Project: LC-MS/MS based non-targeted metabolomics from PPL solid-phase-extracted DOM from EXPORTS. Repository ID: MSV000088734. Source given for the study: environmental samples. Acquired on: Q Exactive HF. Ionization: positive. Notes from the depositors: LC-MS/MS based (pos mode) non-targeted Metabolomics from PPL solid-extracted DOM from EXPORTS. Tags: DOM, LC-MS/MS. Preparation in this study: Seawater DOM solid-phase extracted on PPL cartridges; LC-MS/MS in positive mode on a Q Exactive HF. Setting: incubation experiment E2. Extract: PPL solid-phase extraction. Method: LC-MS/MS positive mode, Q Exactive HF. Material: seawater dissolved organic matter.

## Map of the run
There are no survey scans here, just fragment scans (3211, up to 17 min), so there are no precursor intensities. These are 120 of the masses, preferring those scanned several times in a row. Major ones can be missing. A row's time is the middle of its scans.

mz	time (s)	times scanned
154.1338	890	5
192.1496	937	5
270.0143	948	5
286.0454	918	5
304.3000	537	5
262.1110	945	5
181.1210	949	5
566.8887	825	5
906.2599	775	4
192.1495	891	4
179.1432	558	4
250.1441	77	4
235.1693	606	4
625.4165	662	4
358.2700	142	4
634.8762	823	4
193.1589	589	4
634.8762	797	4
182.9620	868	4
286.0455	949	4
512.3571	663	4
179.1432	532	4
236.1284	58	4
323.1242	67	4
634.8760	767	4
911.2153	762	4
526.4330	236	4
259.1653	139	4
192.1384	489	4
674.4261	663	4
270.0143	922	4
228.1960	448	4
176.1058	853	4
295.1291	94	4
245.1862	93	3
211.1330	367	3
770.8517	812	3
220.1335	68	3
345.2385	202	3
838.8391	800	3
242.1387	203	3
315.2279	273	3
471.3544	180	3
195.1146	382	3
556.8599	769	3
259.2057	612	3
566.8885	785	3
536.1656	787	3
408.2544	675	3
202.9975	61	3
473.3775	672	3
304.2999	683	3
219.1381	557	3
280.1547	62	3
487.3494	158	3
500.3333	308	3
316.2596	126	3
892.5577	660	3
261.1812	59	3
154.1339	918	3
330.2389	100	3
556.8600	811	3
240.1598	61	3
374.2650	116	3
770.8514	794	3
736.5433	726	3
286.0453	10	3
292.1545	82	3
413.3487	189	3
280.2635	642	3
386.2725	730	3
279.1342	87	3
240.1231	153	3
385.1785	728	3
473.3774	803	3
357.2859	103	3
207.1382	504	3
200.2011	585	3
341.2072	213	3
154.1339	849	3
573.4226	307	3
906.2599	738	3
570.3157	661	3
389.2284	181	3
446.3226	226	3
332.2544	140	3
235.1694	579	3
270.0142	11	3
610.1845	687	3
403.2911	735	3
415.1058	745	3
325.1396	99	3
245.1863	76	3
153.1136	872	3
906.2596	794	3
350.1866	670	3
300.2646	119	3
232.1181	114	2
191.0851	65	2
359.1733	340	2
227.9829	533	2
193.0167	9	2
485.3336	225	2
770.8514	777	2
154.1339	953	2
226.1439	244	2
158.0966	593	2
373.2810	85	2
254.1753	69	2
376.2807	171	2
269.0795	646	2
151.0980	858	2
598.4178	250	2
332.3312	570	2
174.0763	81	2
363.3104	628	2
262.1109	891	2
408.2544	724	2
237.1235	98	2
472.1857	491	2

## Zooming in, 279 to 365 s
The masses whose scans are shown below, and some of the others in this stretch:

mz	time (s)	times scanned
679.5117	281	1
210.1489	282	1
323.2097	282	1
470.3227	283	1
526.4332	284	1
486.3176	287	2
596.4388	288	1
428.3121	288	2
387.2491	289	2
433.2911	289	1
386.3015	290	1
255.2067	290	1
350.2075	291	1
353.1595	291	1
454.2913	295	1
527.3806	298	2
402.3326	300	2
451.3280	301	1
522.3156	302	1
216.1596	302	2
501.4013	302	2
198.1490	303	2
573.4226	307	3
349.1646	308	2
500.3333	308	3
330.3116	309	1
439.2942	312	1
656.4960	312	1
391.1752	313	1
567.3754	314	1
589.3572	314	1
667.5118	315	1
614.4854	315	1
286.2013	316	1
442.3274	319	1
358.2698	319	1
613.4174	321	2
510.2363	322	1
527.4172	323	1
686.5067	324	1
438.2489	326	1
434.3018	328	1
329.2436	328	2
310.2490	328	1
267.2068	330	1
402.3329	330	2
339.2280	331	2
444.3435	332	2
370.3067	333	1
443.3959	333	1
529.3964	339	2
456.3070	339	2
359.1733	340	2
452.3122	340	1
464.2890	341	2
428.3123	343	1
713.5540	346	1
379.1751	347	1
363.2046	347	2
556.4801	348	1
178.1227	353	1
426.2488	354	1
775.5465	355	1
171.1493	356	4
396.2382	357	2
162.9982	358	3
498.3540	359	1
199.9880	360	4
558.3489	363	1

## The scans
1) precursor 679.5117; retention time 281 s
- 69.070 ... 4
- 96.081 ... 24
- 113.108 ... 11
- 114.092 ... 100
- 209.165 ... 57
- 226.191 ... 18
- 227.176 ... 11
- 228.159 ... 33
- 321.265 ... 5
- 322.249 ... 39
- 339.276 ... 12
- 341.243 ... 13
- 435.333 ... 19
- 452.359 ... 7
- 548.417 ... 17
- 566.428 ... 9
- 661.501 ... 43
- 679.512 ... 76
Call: The ion is C36H67N6O6+. Another ion of the same compound would help confirm this.

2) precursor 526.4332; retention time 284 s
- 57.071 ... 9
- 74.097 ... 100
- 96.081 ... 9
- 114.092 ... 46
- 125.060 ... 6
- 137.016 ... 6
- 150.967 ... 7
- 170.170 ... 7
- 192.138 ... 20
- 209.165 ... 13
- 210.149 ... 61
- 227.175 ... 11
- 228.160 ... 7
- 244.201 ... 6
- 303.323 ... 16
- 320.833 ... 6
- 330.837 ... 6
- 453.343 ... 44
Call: Small ions: 125.060 C7H9O2+, 114.092 C6H12NO+, 96.081 C6H10N+, 74.097 C4H12N+, 57.071 C4H9+. Formula: undetermined. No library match.

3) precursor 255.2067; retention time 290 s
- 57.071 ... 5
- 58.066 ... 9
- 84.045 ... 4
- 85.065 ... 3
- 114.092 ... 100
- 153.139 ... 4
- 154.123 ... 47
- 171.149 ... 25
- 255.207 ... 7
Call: The ion is C14H27N2O2+. Class: Fatty Acyls.

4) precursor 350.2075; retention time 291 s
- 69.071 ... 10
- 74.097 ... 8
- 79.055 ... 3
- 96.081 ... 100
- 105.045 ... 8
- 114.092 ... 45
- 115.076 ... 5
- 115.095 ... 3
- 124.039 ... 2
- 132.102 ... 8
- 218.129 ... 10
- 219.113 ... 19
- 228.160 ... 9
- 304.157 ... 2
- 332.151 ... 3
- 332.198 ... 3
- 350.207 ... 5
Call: C18H28N3O4+; most likely C18H27N3O4 as [M+H]+. No structure assigned.
Possible structures for C18H27N3O4 [M+H]+ (probability):
- O=C(O)CCCCCNC(=O)CCCCCNC(=O)c1ccccn1 (in silico) (0.21)
- something else (0.79)

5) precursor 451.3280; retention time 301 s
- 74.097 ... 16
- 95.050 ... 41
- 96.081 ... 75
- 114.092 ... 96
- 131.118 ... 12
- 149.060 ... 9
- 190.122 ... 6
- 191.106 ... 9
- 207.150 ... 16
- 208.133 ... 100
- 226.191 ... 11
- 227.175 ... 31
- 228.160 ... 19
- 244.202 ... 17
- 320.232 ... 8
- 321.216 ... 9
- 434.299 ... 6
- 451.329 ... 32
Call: The ion is C24H43N4O4+.
Possible structures for C24H42N4O4 [M+H]+ (probability):
- O=C1CCCCCNC(=O)CCCCCNC(=O)CCCCCNC(=O)CCC=CCN1 (in silico) (0.10)
- something else (0.90)

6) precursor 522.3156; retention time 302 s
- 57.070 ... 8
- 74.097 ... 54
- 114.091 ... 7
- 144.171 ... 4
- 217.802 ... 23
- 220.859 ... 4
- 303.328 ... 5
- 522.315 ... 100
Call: C25H45N3NaO7+; most likely C25H45N3O7 as [M+Na]+. No structure assigned. Class: Fatty Acyls. Another ion of the same compound would help confirm this.

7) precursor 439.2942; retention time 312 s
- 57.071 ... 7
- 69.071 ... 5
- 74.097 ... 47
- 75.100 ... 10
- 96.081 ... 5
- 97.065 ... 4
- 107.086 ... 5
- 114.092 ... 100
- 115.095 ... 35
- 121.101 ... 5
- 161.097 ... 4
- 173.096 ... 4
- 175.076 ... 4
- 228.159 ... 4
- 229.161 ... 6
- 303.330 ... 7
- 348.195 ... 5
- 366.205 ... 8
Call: Small ions: 114.092 C6H12NO+, 74.097 C4H12N+, 57.071 C4H9+. Formula: undetermined. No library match.

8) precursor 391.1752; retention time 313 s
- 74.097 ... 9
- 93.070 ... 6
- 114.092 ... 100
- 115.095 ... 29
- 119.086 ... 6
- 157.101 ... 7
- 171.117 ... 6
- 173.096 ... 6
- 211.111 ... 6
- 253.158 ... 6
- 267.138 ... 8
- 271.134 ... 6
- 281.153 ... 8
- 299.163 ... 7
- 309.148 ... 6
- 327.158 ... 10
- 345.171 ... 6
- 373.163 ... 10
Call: Small ions: 171.117 C13H15+, 119.086 C9H11+, 114.092 C6H12NO+, 93.070 C7H9+, 74.097 C4H12N+. Formula: undetermined. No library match.

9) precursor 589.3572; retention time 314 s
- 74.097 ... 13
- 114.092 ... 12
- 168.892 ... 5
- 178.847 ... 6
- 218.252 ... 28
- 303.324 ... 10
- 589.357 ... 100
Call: Small ions: 114.092 C6H12NO+, 74.097 C4H12N+. Formula: undetermined. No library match.

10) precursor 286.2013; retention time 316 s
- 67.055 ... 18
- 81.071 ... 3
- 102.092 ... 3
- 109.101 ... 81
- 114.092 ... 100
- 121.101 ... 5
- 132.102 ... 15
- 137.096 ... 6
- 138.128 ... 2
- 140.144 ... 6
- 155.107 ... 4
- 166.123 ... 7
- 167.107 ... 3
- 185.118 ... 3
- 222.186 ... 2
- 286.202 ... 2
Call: The ion is C15H28NO4+.

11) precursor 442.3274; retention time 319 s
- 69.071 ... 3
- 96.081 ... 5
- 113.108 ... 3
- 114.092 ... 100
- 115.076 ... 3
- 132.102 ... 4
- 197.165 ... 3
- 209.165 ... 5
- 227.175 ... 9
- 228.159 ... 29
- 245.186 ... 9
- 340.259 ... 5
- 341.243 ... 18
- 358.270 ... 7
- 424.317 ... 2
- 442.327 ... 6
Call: C23H44N3O5+; most likely C23H43N3O5 as [M+H]+. No structure assigned.

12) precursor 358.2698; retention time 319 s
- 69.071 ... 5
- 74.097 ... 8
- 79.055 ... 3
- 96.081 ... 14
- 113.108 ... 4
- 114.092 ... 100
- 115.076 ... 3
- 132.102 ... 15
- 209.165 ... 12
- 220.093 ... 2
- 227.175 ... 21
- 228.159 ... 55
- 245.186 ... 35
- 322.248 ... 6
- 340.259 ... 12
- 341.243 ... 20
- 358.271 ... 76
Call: Precursor loses NH3 to 341.243, H2O to 340.259. [M+H]+ of C18H35N3O4, probably 6-[6-(6-aminohexanoylamino)hexanoylamino]hexanoic acid, NCCCCCC(=O)NCCCCCC(=O)NCCCCCC(=O)O.
Possible structures for C18H35N3O4 [M+H]+ (probability):
- 6-[6-(6-aminohexanoylamino)hexanoylamino]hexanoic acid, NCCCCCC(=O)NCCCCCC(=O)NCCCCCC(=O)O (0.71)
- something else (0.29)

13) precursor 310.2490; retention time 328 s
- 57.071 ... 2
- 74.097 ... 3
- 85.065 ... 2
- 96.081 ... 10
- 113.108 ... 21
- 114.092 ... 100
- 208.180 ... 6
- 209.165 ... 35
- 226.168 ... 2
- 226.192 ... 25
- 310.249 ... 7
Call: C17H32N3O2+; most likely C17H31N3O2 as [M+H]+. No structure assigned.

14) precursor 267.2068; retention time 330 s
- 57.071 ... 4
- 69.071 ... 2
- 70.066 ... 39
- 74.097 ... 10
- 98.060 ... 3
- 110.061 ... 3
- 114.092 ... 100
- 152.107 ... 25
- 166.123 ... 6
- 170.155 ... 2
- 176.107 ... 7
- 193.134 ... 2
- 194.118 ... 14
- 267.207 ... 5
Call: The ion is C15H27N2O2+.

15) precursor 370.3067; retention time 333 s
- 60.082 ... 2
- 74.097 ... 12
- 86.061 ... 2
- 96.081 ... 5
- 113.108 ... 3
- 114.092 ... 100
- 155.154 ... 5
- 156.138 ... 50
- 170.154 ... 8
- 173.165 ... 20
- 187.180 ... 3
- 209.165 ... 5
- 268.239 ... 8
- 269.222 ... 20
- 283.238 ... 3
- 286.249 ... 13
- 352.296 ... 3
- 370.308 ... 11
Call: C20H40N3O3+; most likely C20H39N3O3 as [M+H]+. No structure assigned. Class: Fatty Acyls.

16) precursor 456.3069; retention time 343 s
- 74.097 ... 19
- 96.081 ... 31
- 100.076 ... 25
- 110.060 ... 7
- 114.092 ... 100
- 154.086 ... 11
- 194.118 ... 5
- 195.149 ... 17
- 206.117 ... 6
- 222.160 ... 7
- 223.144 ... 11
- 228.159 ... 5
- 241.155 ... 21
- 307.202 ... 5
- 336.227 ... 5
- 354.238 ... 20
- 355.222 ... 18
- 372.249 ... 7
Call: Tentative composition C23H42N3O6+. Another ion of the same compound would help confirm this.

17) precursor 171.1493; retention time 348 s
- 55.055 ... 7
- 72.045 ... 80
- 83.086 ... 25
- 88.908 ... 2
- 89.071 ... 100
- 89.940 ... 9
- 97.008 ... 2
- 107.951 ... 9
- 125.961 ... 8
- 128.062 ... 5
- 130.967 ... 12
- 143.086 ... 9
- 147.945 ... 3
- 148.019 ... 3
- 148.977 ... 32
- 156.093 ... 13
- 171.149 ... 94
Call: [M+H]+ of C9H18N2O; best candidate, uncertain: 3-Cyclohexyl-1,1-dimethylurea, CN(C)C(=O)NC1CCCCC1.
Possible structures for C9H18N2O [M+H]+ (probability):
- 3-Cyclohexyl-1,1-dimethylurea, CN(C)C(=O)NC1CCCCC1 (0.55)
- something else (0.45)

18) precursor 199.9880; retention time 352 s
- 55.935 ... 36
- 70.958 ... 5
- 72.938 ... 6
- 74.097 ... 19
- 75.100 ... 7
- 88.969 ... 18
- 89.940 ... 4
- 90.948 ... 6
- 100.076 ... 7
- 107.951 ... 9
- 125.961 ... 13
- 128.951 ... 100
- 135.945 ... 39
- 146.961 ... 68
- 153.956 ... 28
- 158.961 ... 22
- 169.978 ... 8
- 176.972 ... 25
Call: Likely inorganic or metal-containing ion.

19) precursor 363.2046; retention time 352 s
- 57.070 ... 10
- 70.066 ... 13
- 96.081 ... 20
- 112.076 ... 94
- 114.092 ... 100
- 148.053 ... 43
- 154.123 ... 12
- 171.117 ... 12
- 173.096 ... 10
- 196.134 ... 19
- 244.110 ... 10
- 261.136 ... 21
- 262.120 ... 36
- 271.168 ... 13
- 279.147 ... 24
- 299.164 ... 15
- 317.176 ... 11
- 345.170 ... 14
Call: Small ions: 114.092 C6H12NO+, 112.076 C6H10NO+, 96.081 C6H10N+, 70.066 C4H8N+, 57.070 C4H9+. Formula: undetermined. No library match.

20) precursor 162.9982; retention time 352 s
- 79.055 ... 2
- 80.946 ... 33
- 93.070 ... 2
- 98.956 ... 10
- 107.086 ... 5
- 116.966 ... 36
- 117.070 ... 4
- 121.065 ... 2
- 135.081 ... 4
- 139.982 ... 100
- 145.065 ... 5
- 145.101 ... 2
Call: Likely inorganic or metal-containing ion. This scan alone may not settle the call.

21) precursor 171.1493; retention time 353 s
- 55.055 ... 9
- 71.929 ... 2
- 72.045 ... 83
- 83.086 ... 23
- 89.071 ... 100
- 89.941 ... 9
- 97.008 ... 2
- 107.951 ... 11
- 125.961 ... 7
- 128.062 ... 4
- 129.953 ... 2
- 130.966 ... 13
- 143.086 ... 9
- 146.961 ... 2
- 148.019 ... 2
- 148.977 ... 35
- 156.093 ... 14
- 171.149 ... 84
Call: [M+H]+ of C9H18N2O; best candidate, uncertain: 3-Cyclohexyl-1,1-dimethylurea, CN(C)C(=O)NC1CCCCC1.
Possible structures for C9H18N2O [M+H]+ (probability):
- 3-Cyclohexyl-1,1-dimethylurea, CN(C)C(=O)NC1CCCCC1 (0.55)
- something else (0.45)

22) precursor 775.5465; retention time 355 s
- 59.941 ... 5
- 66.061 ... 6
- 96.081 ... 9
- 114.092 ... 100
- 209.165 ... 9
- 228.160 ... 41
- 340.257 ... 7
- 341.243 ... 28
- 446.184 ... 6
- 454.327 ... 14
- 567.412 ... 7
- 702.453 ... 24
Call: Small ions: 114.092 C6H12NO+, 96.081 C6H10N+. Formula: undetermined. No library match.

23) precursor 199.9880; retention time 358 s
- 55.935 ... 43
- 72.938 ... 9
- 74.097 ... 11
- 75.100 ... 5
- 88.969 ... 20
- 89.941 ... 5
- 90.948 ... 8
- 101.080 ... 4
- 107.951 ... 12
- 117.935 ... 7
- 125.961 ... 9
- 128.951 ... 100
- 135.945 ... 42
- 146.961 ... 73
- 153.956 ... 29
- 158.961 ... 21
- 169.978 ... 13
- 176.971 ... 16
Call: Likely inorganic or metal-containing ion.

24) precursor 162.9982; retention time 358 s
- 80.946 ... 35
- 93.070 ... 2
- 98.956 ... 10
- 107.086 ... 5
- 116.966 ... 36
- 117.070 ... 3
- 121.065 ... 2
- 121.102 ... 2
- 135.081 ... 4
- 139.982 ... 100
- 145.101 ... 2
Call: Likely inorganic or metal-containing ion.

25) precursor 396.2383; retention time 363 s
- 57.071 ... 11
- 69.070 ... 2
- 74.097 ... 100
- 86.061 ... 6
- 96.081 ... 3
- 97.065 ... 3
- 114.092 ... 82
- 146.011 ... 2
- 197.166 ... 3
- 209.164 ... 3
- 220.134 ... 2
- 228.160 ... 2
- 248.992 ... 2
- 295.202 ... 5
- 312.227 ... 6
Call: Tentative composition C21H34NO6+. This scan alone may not settle the call.

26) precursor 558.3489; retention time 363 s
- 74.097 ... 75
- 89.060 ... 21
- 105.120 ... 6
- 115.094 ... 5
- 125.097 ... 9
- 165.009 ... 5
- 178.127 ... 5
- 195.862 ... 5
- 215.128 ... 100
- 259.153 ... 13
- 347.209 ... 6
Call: Small ions: 125.097 C8H13O+, 89.060 C4H9O2+, 74.097 C4H12N+. Formula: undetermined. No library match.

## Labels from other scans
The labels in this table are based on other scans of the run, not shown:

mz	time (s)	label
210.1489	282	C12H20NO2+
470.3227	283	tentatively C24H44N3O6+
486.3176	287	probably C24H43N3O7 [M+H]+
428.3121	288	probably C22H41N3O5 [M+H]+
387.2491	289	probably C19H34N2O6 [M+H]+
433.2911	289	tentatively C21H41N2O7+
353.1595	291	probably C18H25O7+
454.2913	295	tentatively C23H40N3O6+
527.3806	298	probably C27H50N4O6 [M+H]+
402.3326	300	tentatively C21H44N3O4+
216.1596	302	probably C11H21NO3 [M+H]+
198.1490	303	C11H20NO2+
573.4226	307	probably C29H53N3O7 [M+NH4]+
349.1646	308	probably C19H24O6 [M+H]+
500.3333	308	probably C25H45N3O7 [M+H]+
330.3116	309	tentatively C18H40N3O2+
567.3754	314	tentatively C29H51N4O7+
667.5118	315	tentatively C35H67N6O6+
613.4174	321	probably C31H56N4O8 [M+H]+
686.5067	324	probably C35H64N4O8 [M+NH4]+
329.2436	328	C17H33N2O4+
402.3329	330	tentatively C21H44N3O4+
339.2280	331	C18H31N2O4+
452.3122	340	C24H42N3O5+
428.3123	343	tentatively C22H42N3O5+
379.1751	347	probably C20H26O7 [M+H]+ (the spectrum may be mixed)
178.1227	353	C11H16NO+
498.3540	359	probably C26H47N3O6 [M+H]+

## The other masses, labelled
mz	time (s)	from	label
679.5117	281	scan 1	probably C36H67N6O6+
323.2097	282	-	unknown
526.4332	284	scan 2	unknown
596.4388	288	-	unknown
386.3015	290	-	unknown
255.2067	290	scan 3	C14H27N2O2+
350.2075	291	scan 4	probably C18H27N3O4 [M+H]+
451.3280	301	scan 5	C24H43N4O4+
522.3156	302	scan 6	probably C25H45N3O7 [M+Na]+
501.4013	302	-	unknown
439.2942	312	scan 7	unknown
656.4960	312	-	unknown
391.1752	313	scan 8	unknown
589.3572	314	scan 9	unknown
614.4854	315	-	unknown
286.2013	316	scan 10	C15H28NO4+
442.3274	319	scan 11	probably C23H43N3O5 [M+H]+
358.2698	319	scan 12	likely 6-[6-(6-aminohexanoylamino)hexanoylamino]hexanoic acid, C18H35N3O4 [M+H]+, usually a lab contaminant
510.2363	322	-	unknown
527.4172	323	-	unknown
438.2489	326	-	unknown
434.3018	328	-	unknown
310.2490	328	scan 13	probably C17H31N3O2 [M+H]+
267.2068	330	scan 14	C15H27N2O2+
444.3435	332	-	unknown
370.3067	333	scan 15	probably C20H39N3O3 [M+H]+
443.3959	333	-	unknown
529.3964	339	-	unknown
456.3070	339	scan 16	tentatively C23H42N3O6+
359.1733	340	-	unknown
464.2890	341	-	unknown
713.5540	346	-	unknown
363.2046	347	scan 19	unknown
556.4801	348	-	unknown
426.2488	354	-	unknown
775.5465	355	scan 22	unknown
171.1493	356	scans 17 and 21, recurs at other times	tentatively 3-Cyclohexyl-1,1-dimethylurea, C9H18N2O [M+H]+ (perhaps background, or a peak's tail)
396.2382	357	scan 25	tentatively C21H34NO6+
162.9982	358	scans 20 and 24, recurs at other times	probably an inorganic or metal-containing ion (perhaps background, or a peak's tail)
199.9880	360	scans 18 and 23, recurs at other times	probably an inorganic or metal-containing ion (perhaps background, or a peak's tail)
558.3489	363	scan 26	unknown